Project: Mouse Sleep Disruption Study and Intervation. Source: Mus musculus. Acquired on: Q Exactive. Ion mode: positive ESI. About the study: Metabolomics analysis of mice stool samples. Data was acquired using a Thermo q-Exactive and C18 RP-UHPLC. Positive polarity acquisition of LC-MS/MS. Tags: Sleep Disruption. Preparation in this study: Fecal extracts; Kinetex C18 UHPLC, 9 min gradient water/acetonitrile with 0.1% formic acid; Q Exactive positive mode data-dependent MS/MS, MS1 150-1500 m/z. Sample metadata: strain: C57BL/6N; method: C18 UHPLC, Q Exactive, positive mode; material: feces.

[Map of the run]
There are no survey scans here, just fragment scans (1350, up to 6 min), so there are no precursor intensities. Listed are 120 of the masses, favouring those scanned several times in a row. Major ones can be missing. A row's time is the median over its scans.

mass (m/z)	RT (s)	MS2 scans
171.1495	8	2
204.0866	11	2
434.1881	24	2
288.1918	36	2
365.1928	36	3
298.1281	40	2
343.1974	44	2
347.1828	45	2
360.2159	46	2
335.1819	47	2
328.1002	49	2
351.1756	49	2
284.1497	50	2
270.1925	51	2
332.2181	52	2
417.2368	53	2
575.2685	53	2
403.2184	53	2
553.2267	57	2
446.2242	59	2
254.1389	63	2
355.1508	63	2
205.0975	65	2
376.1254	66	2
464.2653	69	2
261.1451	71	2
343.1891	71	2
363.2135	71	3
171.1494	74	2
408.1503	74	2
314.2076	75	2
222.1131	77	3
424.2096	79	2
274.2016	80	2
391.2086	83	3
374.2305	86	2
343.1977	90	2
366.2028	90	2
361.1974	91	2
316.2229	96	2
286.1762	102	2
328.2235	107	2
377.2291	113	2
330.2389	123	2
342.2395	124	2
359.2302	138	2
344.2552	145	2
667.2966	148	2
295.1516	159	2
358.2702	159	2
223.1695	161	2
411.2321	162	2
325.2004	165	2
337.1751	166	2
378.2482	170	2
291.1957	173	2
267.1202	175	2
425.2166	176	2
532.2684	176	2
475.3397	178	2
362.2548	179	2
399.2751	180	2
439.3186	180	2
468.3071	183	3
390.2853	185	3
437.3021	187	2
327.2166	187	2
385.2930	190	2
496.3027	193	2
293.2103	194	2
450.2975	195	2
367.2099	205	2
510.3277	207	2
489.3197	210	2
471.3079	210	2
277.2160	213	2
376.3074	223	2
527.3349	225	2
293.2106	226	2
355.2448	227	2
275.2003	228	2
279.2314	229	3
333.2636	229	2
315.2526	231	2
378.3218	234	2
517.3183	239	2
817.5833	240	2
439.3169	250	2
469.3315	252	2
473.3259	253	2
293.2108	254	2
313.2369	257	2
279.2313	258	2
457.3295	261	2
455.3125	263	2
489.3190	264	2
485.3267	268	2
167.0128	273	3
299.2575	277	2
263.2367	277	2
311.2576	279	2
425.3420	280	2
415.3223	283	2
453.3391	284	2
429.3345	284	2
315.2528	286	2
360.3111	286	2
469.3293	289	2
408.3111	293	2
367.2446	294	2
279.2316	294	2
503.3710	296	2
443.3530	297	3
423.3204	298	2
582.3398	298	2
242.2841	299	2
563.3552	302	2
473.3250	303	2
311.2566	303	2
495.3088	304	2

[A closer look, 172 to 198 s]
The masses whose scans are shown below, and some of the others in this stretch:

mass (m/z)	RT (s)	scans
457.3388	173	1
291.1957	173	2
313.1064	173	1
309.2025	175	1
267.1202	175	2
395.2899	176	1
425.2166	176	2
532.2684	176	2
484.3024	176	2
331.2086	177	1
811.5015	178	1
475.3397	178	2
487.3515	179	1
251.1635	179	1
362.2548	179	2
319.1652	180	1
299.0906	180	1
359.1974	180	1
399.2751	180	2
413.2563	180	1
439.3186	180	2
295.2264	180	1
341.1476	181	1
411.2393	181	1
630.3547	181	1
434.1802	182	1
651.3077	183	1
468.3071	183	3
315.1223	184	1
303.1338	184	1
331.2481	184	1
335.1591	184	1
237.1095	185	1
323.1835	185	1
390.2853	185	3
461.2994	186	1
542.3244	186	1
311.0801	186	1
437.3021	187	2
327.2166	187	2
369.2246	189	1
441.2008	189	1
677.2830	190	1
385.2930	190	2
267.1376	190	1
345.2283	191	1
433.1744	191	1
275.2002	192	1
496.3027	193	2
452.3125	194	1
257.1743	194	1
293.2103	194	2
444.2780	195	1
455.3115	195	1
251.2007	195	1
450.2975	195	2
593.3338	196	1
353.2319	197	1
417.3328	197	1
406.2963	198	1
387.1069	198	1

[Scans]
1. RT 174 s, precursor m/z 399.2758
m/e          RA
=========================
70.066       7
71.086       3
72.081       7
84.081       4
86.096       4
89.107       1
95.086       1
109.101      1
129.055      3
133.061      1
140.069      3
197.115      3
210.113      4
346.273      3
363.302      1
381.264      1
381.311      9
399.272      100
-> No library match. Formula: undetermined. Mass differences fit H2O to 381.264. By mass alone: 109.101 C8H13+, 95.086 C7H11+, 89.107 C4H13N2+, 86.096 C5H12N+, 84.081 C5H10N+, 72.081 C4H10N+, 71.086 C5H11+, 70.066 C4H8N+.

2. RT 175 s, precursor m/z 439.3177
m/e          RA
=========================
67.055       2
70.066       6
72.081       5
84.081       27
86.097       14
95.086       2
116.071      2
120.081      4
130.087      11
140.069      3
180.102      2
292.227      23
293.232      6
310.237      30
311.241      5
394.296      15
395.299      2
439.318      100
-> Ion formula probably C24H43N2O5+. A better scan would help confirm this.
Annotated peaks:
67.055 C5H7+
70.066 C4H8N+
72.081 C4H10N+
84.081 C5H10N+
86.097 C5H12N+
95.086 C7H11+
116.071 C5H10NO2+
120.081 C8H10N+
130.087 C6H12NO2+
180.102 C10H14NO2+
292.227 C18H30NO2+
310.237 C18H32NO3+
394.296 C23H40NO4+ (loss of CH3NO)
439.318 precursor

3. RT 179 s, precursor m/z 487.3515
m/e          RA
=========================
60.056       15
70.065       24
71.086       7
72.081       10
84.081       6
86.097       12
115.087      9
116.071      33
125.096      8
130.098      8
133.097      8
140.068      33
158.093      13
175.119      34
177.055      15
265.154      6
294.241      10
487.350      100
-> [M+Na]+ of C27H48N2O4; probably 1,3-diaminopropane-CA, CC(CCC(=O)NCCCN)C1CCC2C3C(O)CC4CC(O)CCC4(C)C3CC(O)C12C or a near isomer. This ion alone may not settle the call.
Annotated peaks:
70.065 C4H8N+
71.086 C5H11+
72.081 C4H10N+
84.081 C5H10N+
86.097 C5H12N+
115.087 C5H11N2O+
116.071 C5H10NO2+
125.096 C8H13O+
133.097 C5H13N2O2+
140.068 C5H11NNaO2+
177.055 C10H9O3+
487.350 precursor

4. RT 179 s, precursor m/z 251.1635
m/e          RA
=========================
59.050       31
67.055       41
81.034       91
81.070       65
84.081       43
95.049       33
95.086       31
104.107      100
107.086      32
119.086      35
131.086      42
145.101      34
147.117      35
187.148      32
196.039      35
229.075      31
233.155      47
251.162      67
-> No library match. Formula: undetermined. Mass differences fit CH2O2 + H2O to 187.148. By mass alone: 147.117 C11H15+, 145.101 C11H13+, 131.086 C10H11+, 119.086 C9H11+, 107.086 C8H11+, 104.107 C5H14NO+, 95.086 C7H11+, 84.081 C5H10N+, 81.070 C6H9+, 67.055 C5H7+, 59.050 C3H7O+.

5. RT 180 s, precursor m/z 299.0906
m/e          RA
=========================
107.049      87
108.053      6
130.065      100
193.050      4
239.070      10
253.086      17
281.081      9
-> C17H15O5+; most likely C17H14O5 as [M+H]+. No structure assigned.
Annotated peaks:
107.049 C7H7O+
193.050 C10H9O4+
239.070 C15H11O3+ (loss of C2H4O2)
253.086 C16H13O3+ (loss of CH2O2)
281.081 C17H13O4+ (loss of H2O)
Candidates for C17H14O5 [M+H]+, with the chance of each:
0.50 O=C1C=C(c2ccc(O)cc2O)C(Cc2ccc(O)cc2)O1
0.04 Eutypoid D, O=C1OCC(Cc2ccc(O)cc2)=C1c1cc(O)cc(O)c1
0.04 O=C(O)C=C1c2ccc(O)cc2OC1Cc1ccc(O)cc1
0.42 other

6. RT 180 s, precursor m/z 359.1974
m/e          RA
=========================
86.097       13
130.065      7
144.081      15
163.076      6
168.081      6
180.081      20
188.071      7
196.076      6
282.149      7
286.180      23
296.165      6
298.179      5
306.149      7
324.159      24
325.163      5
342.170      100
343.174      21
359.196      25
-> C20H27N2O4+; most likely C20H26N2O4 as [M+H]+. No structure assigned.
Annotated peaks:
86.097 C5H12N+
130.065 C9H8N+
144.081 C10H10N+
163.076 C10H11O2+
168.081 C12H10N+
180.081 C13H10N+
188.071 C11H10NO2+
196.076 C13H10NO+
282.149 C18H20NO2+ (loss of C2H7NO2)
286.180 C18H24NO2+ (loss of C2H3NO2)
296.165 C19H22NO2+ (loss of CH5NO2)
298.179 C19H24NO2+ (loss of CH3NO2)
306.149 C20H20NO2+ (loss of 2 H2O + NH3)
324.159 C20H22NO3+ (loss of H2O + NH3)
342.170 C20H24NO4+ (loss of NH3)
359.196 precursor
Candidates for C20H26N2O4 [M+H]+, with the chance of each:
0.17 O=C(O)CCCCCCCC1NC(C(=O)O)Cc2c1[nH]c1ccccc21 (in silico)
0.83 other

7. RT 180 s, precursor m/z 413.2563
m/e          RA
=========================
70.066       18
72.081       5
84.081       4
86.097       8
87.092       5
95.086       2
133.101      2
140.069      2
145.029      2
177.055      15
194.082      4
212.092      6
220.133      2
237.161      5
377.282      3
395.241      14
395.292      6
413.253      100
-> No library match. Formula: undetermined. Mass differences fit HCl to 377.282. By mass alone: 133.101 C10H13+, 95.086 C7H11+, 87.092 C4H11N2+, 86.097 C5H12N+, 84.081 C5H10N+, 72.081 C4H10N+, 70.066 C4H8N+.

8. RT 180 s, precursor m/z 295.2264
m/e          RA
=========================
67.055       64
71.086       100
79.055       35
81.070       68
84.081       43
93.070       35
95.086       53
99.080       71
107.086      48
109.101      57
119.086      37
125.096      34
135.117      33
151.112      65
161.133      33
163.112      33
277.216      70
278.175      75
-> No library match. Formula: undetermined. Mass differences fit H2O to 277.216. By mass alone: 161.133 C12H17+, 135.117 C10H15+, 119.086 C9H11+, 109.101 C8H13+, 107.086 C8H11+, 95.086 C7H11+, 93.070 C7H9+, 84.081 C5H10N+, 81.070 C6H9+, 79.055 C6H7+, 71.086 C5H11+, 67.055 C5H7+.

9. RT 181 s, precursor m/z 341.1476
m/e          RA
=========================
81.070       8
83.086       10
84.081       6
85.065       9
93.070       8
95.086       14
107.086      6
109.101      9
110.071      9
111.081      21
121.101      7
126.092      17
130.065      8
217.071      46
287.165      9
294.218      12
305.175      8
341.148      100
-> C17H22N2NaO4+; most likely C17H22N2O4 as [M+Na]+. No structure assigned. This ion alone may not settle the call.
Annotated peaks:
81.070 C6H9+
83.086 C6H11+
84.081 C5H10N+
85.065 C5H9O+
93.070 C7H9+
95.086 C7H11+
107.086 C8H11+
109.101 C8H13+
111.081 C7H11O+
121.101 C9H13+
126.092 C7H12NO+
130.065 C9H8N+
217.071 C10H12NNaO3+•
341.148 precursor

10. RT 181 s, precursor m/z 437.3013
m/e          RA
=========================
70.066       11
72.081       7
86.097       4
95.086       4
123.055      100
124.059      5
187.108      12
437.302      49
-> Ion formula probably C24H41N2O5+. A better scan would help confirm this.
Annotated peaks:
70.066 C4H8N+
72.081 C4H10N+
86.097 C5H12N+
95.086 C7H11+
123.055 C6H7N2O+
187.108 C8H15N2O3+
437.302 precursor

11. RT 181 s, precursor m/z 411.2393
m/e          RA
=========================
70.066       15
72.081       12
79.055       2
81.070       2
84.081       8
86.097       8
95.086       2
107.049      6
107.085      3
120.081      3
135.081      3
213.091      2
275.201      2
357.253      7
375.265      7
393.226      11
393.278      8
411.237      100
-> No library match. Formula: undetermined. By mass alone: 120.081 C8H10N+, 107.085 C8H11+, 95.086 C7H11+, 86.097 C5H12N+, 84.081 C5H10N+, 81.070 C6H9+, 79.055 C6H7+, 72.081 C4H10N+, 70.066 C4H8N+.

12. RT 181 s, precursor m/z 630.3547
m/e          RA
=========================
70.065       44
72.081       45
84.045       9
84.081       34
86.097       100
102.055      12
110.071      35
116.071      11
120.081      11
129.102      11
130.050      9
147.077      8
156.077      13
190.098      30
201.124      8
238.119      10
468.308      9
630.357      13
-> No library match. Formula: undetermined. By mass alone: 130.050 C5H8NO3+, 120.081 C8H10N+, 116.071 C5H10NO2+, 102.055 C4H8NO2+, 86.097 C5H12N+, 84.081 C5H10N+, 84.045 C4H6NO+, 72.081 C4H10N+, 70.065 C4H8N+.

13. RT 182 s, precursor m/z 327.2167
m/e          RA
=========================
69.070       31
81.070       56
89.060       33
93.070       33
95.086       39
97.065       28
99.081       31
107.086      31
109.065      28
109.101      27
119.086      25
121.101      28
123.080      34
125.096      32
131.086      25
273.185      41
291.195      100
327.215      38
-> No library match. Formula: undetermined. Mass differences fit 2 H2O to 291.195, 3 H2O to 273.185. By mass alone: 121.101 C9H13+, 119.086 C9H11+, 109.101 C8H13+, 107.086 C8H11+, 95.086 C7H11+, 93.070 C7H9+, 89.060 C4H9O2+, 81.070 C6H9+, 69.070 C5H9+.

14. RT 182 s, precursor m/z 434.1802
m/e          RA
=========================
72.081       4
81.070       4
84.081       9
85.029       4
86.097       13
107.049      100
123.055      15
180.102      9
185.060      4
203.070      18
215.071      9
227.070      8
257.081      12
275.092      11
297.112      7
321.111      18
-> C22H28NO8+; most likely C22H24O8 as [M+NH4]+. No structure assigned. A better scan would help confirm this.
Annotated peaks:
81.070 C6H9+
85.029 C4H5O2+
107.049 C7H7O+
180.102 C10H14NO2+
185.060 C12H9O2+
203.070 C12H11O3+
215.071 C13H11O3+
227.070 C14H11O3+
257.081 C15H13O4+
275.092 C15H15O5+
297.112 C18H17O4+
321.111 C20H17O4+

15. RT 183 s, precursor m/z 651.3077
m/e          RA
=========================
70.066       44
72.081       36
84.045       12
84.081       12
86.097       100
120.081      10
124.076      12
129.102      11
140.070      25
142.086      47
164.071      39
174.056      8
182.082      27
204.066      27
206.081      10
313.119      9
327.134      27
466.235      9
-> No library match. Formula: undetermined. By mass alone: 120.081 C8H10N+, 86.097 C5H12N+, 84.081 C5H10N+, 84.045 C4H6NO+, 72.081 C4H10N+, 70.066 C4H8N+.

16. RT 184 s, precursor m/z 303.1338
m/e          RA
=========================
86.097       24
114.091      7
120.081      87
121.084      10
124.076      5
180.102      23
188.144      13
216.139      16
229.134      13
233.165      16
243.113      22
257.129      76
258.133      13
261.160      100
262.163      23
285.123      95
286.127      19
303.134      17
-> C16H19N2O4+; most likely C16H18N2O4 as [M+H]+. No structure assigned. A better scan would help confirm this.
Annotated peaks:
86.097 C5H12N+
114.091 C6H12NO+
120.081 C8H10N+
124.076 C7H10NO+
180.102 C10H14NO2+
188.144 C13H18N+
216.139 C14H18NO+ (loss of C2HNO3)
229.134 C14H17N2O+ (loss of C2H2O3)
243.113 C14H15N2O2+ (loss of C2H4O2)
257.129 C15H17N2O2+ (loss of CH2O2)
285.123 C16H17N2O3+ (loss of H2O)
303.134 precursor

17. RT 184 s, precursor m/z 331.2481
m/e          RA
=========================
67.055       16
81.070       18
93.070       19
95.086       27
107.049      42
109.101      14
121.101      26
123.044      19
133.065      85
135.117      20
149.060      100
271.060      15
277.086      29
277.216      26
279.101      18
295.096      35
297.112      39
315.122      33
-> Ion formula probably C18H35O5+.
Annotated peaks:
67.055 C5H7+
81.070 C6H9+
93.070 C7H9+
95.086 C7H11+
107.049 C7H7O+
109.101 C8H13+
121.101 C9H13+
123.044 C7H7O2+
133.065 C9H9O+
135.117 C10H15+
149.060 C9H9O2+
277.216 C18H29O2+ (loss of 3 H2O)

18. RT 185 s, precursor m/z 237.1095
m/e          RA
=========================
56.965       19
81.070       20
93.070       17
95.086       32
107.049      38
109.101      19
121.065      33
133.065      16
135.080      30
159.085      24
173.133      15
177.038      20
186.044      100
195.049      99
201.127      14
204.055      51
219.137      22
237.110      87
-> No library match. Formula: undetermined. By mass alone: 109.101 C8H13+, 95.086 C7H11+, 93.070 C7H9+, 81.070 C6H9+.

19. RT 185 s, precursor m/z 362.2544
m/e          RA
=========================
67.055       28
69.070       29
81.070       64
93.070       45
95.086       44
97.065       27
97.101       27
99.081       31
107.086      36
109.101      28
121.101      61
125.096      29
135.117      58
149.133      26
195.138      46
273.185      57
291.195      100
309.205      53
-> C18H36NO6+; most likely C18H32O6 as [M+NH4]+. No structure assigned.
Annotated peaks:
67.055 C5H7+
69.070 C5H9+
81.070 C6H9+
93.070 C7H9+
95.086 C7H11+
97.065 C6H9O+
97.101 C7H13+
99.081 C6H11O+
107.086 C8H11+
109.101 C8H13+
121.101 C9H13+
125.096 C8H13O+
135.117 C10H15+
149.133 C11H17+
195.138 C12H19O2+
273.185 C18H25O2+
291.195 C18H27O3+
309.205 C18H29O4+ (loss of 2 H2O + NH3)
Candidates for C18H32O6 [M+NH4]+, with the chance of each:
0.05 delta10-13-PhytoF, CCC1OC(C(O)C=CC(O)CCCCCCCC(=O)O)CC1O
0.04 delta14-9-PhytoF, CCC(O)C=CC(O)C1CC(O)C(CCCCCCCC(=O)O)O1
0.04 FA 18:2+4O, CCC(O)C1CC(O)C(C=CC(O)CCCCCCCC(=O)O)O1
0.04 delta14-10-PhytoF, CCC(O)C=CC1OC(C(O)CCCCCCCC(=O)O)CC1O
0.83 other

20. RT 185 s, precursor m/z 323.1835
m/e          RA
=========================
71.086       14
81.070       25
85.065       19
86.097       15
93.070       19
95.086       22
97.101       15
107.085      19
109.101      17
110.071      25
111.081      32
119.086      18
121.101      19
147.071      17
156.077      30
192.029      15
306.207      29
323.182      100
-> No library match. Formula: undetermined. By mass alone: 121.101 C9H13+, 119.086 C9H11+, 109.101 C8H13+, 107.085 C8H11+, 97.101 C7H13+, 95.086 C7H11+, 93.070 C7H9+, 86.097 C5H12N+, 81.070 C6H9+, 71.086 C5H11+.

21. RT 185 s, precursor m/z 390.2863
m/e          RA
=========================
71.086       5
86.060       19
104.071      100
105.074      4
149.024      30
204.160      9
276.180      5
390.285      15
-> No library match. Formula: undetermined. By mass alone: 104.071 C4H10NO2+, 86.060 C4H8NO+.

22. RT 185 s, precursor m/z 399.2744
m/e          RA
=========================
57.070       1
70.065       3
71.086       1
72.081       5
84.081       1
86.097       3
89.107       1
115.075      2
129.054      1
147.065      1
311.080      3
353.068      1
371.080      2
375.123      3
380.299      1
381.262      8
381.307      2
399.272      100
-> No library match. Formula: undetermined. By mass alone: 89.107 C4H13N2+, 86.097 C5H12N+, 84.081 C5H10N+, 72.081 C4H10N+, 71.086 C5H11+, 70.065 C4H8N+, 57.070 C4H9+.

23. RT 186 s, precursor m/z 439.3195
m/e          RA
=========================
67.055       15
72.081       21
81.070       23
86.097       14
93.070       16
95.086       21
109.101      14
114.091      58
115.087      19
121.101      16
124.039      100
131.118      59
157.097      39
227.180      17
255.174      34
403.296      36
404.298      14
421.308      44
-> Ion formula probably C24H43N2O5+. A better scan would help confirm this.
Annotated peaks:
67.055 C5H7+
72.081 C4H10N+
81.070 C6H9+
86.097 C5H12N+
93.070 C7H9+
95.086 C7H11+
109.101 C8H13+
114.091 C6H12NO+
115.087 C5H11N2O+
121.101 C9H13+
124.039 C6H6NO2+
131.118 C6H15N2O+
157.097 C7H13N2O2+
227.180 C17H23+
403.296 C24H39N2O3+ (loss of 2 H2O)
421.308 C24H41N2O4+ (loss of H2O)

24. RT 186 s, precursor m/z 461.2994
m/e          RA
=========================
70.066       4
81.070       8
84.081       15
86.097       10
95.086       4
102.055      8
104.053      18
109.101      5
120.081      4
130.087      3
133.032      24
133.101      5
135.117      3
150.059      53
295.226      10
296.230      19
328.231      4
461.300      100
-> Ion formula probably C24H42N2NaO5+. This ion alone may not settle the call.

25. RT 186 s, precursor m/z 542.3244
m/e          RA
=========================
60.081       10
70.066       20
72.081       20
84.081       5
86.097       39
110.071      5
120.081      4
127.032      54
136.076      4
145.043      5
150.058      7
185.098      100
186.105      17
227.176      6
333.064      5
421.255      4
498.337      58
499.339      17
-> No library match. Formula: undetermined. Mass differences fit CO2 to 498.337. By mass alone: 86.097 C5H12N+, 72.081 C4H10N+, 70.066 C4H8N+, 60.081 C3H10N+.

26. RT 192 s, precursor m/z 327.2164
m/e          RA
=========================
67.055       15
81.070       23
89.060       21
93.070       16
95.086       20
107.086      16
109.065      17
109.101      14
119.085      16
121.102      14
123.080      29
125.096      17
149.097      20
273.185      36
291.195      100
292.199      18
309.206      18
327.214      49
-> C18H31O5+; most likely C18H30O5 as [M+H]+. No structure assigned.
Annotated peaks:
67.055 C5H7+
81.070 C6H9+
93.070 C7H9+
95.086 C7H11+
107.086 C8H11+
109.065 C7H9O+
109.101 C8H13+
119.085 C9H11+
121.102 C9H13+
123.080 C8H11O+
125.096 C8H13O+
149.097 C10H13O+
273.185 C18H25O2+ (loss of 3 H2O)
291.195 C18H27O3+ (loss of 2 H2O)
309.206 C18H29O4+ (loss of H2O)
327.214 precursor

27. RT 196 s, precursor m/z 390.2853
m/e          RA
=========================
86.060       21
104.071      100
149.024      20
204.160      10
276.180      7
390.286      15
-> Composition C20H40NO6+; not identified further. This ion alone may not settle the call.
Annotated peaks:
86.060 C4H8NO+
104.071 C4H10NO2+
149.024 C8H5O3+
204.160 C10H22NO3+
276.180 C13H26NO5+
390.286 precursor

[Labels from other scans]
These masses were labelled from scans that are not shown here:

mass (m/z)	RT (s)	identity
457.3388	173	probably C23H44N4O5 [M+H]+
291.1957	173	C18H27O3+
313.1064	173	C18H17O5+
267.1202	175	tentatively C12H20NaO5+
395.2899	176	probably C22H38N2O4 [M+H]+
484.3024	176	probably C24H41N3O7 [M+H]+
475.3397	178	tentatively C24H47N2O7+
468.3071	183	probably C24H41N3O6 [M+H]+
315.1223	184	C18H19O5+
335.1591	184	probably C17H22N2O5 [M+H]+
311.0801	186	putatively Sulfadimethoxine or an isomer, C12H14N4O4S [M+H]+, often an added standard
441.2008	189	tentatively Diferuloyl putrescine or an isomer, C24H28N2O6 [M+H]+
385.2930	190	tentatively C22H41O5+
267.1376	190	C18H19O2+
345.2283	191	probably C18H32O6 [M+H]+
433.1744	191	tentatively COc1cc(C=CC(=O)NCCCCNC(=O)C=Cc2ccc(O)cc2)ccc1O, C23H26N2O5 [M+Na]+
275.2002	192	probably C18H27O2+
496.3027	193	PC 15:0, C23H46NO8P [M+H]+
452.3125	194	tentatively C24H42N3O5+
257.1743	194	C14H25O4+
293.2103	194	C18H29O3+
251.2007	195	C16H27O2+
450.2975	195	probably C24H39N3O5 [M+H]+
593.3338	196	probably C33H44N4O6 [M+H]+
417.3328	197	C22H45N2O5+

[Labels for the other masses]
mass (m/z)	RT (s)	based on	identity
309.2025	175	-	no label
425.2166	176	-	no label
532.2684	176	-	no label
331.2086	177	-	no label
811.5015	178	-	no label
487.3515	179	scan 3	likely 1,3-diaminopropane-CA or an isomer, C27H48N2O4 [M+Na]+
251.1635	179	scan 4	no label
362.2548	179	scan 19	probably C18H32O6 [M+NH4]+
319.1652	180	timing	probably [M+H]+ of the molecule that gives 341.1476 (C17H22N2O4)
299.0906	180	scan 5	probably C17H14O5 [M+H]+
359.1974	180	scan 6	probably C20H26N2O4 [M+H]+
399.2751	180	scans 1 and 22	no label
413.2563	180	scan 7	no label
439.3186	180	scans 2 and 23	tentatively C24H43N2O5+
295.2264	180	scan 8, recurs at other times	no label (perhaps background, or a peak's tail)
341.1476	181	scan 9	probably C17H22N2O4 [M+Na]+
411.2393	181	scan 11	no label
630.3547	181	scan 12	no label
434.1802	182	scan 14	probably C22H24O8 [M+NH4]+
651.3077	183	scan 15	no label
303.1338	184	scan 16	probably C16H18N2O4 [M+H]+
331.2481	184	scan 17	tentatively C18H35O5+
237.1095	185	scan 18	no label
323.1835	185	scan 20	no label
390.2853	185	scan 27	probably C20H40NO6+
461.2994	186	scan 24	tentatively C24H42N2NaO5+
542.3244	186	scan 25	no label
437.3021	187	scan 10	tentatively C24H41N2O5+
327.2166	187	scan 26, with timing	probably [M+H-H2O]+ of the molecule that gives 345.2283 (C18H32O6)
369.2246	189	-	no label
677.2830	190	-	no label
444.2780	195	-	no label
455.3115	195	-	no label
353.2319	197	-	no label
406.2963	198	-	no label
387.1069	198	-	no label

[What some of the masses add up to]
- At 181 s, 2 masses probably come from one molecule, C17H22N2O4: 341.1476 [M+Na]+ and 319.1652 [M+H]+.
- At 191 s, 2 masses probably come from one molecule, C18H32O6: 345.2283 [M+H]+ and 327.2166 [M+H-H2O]+.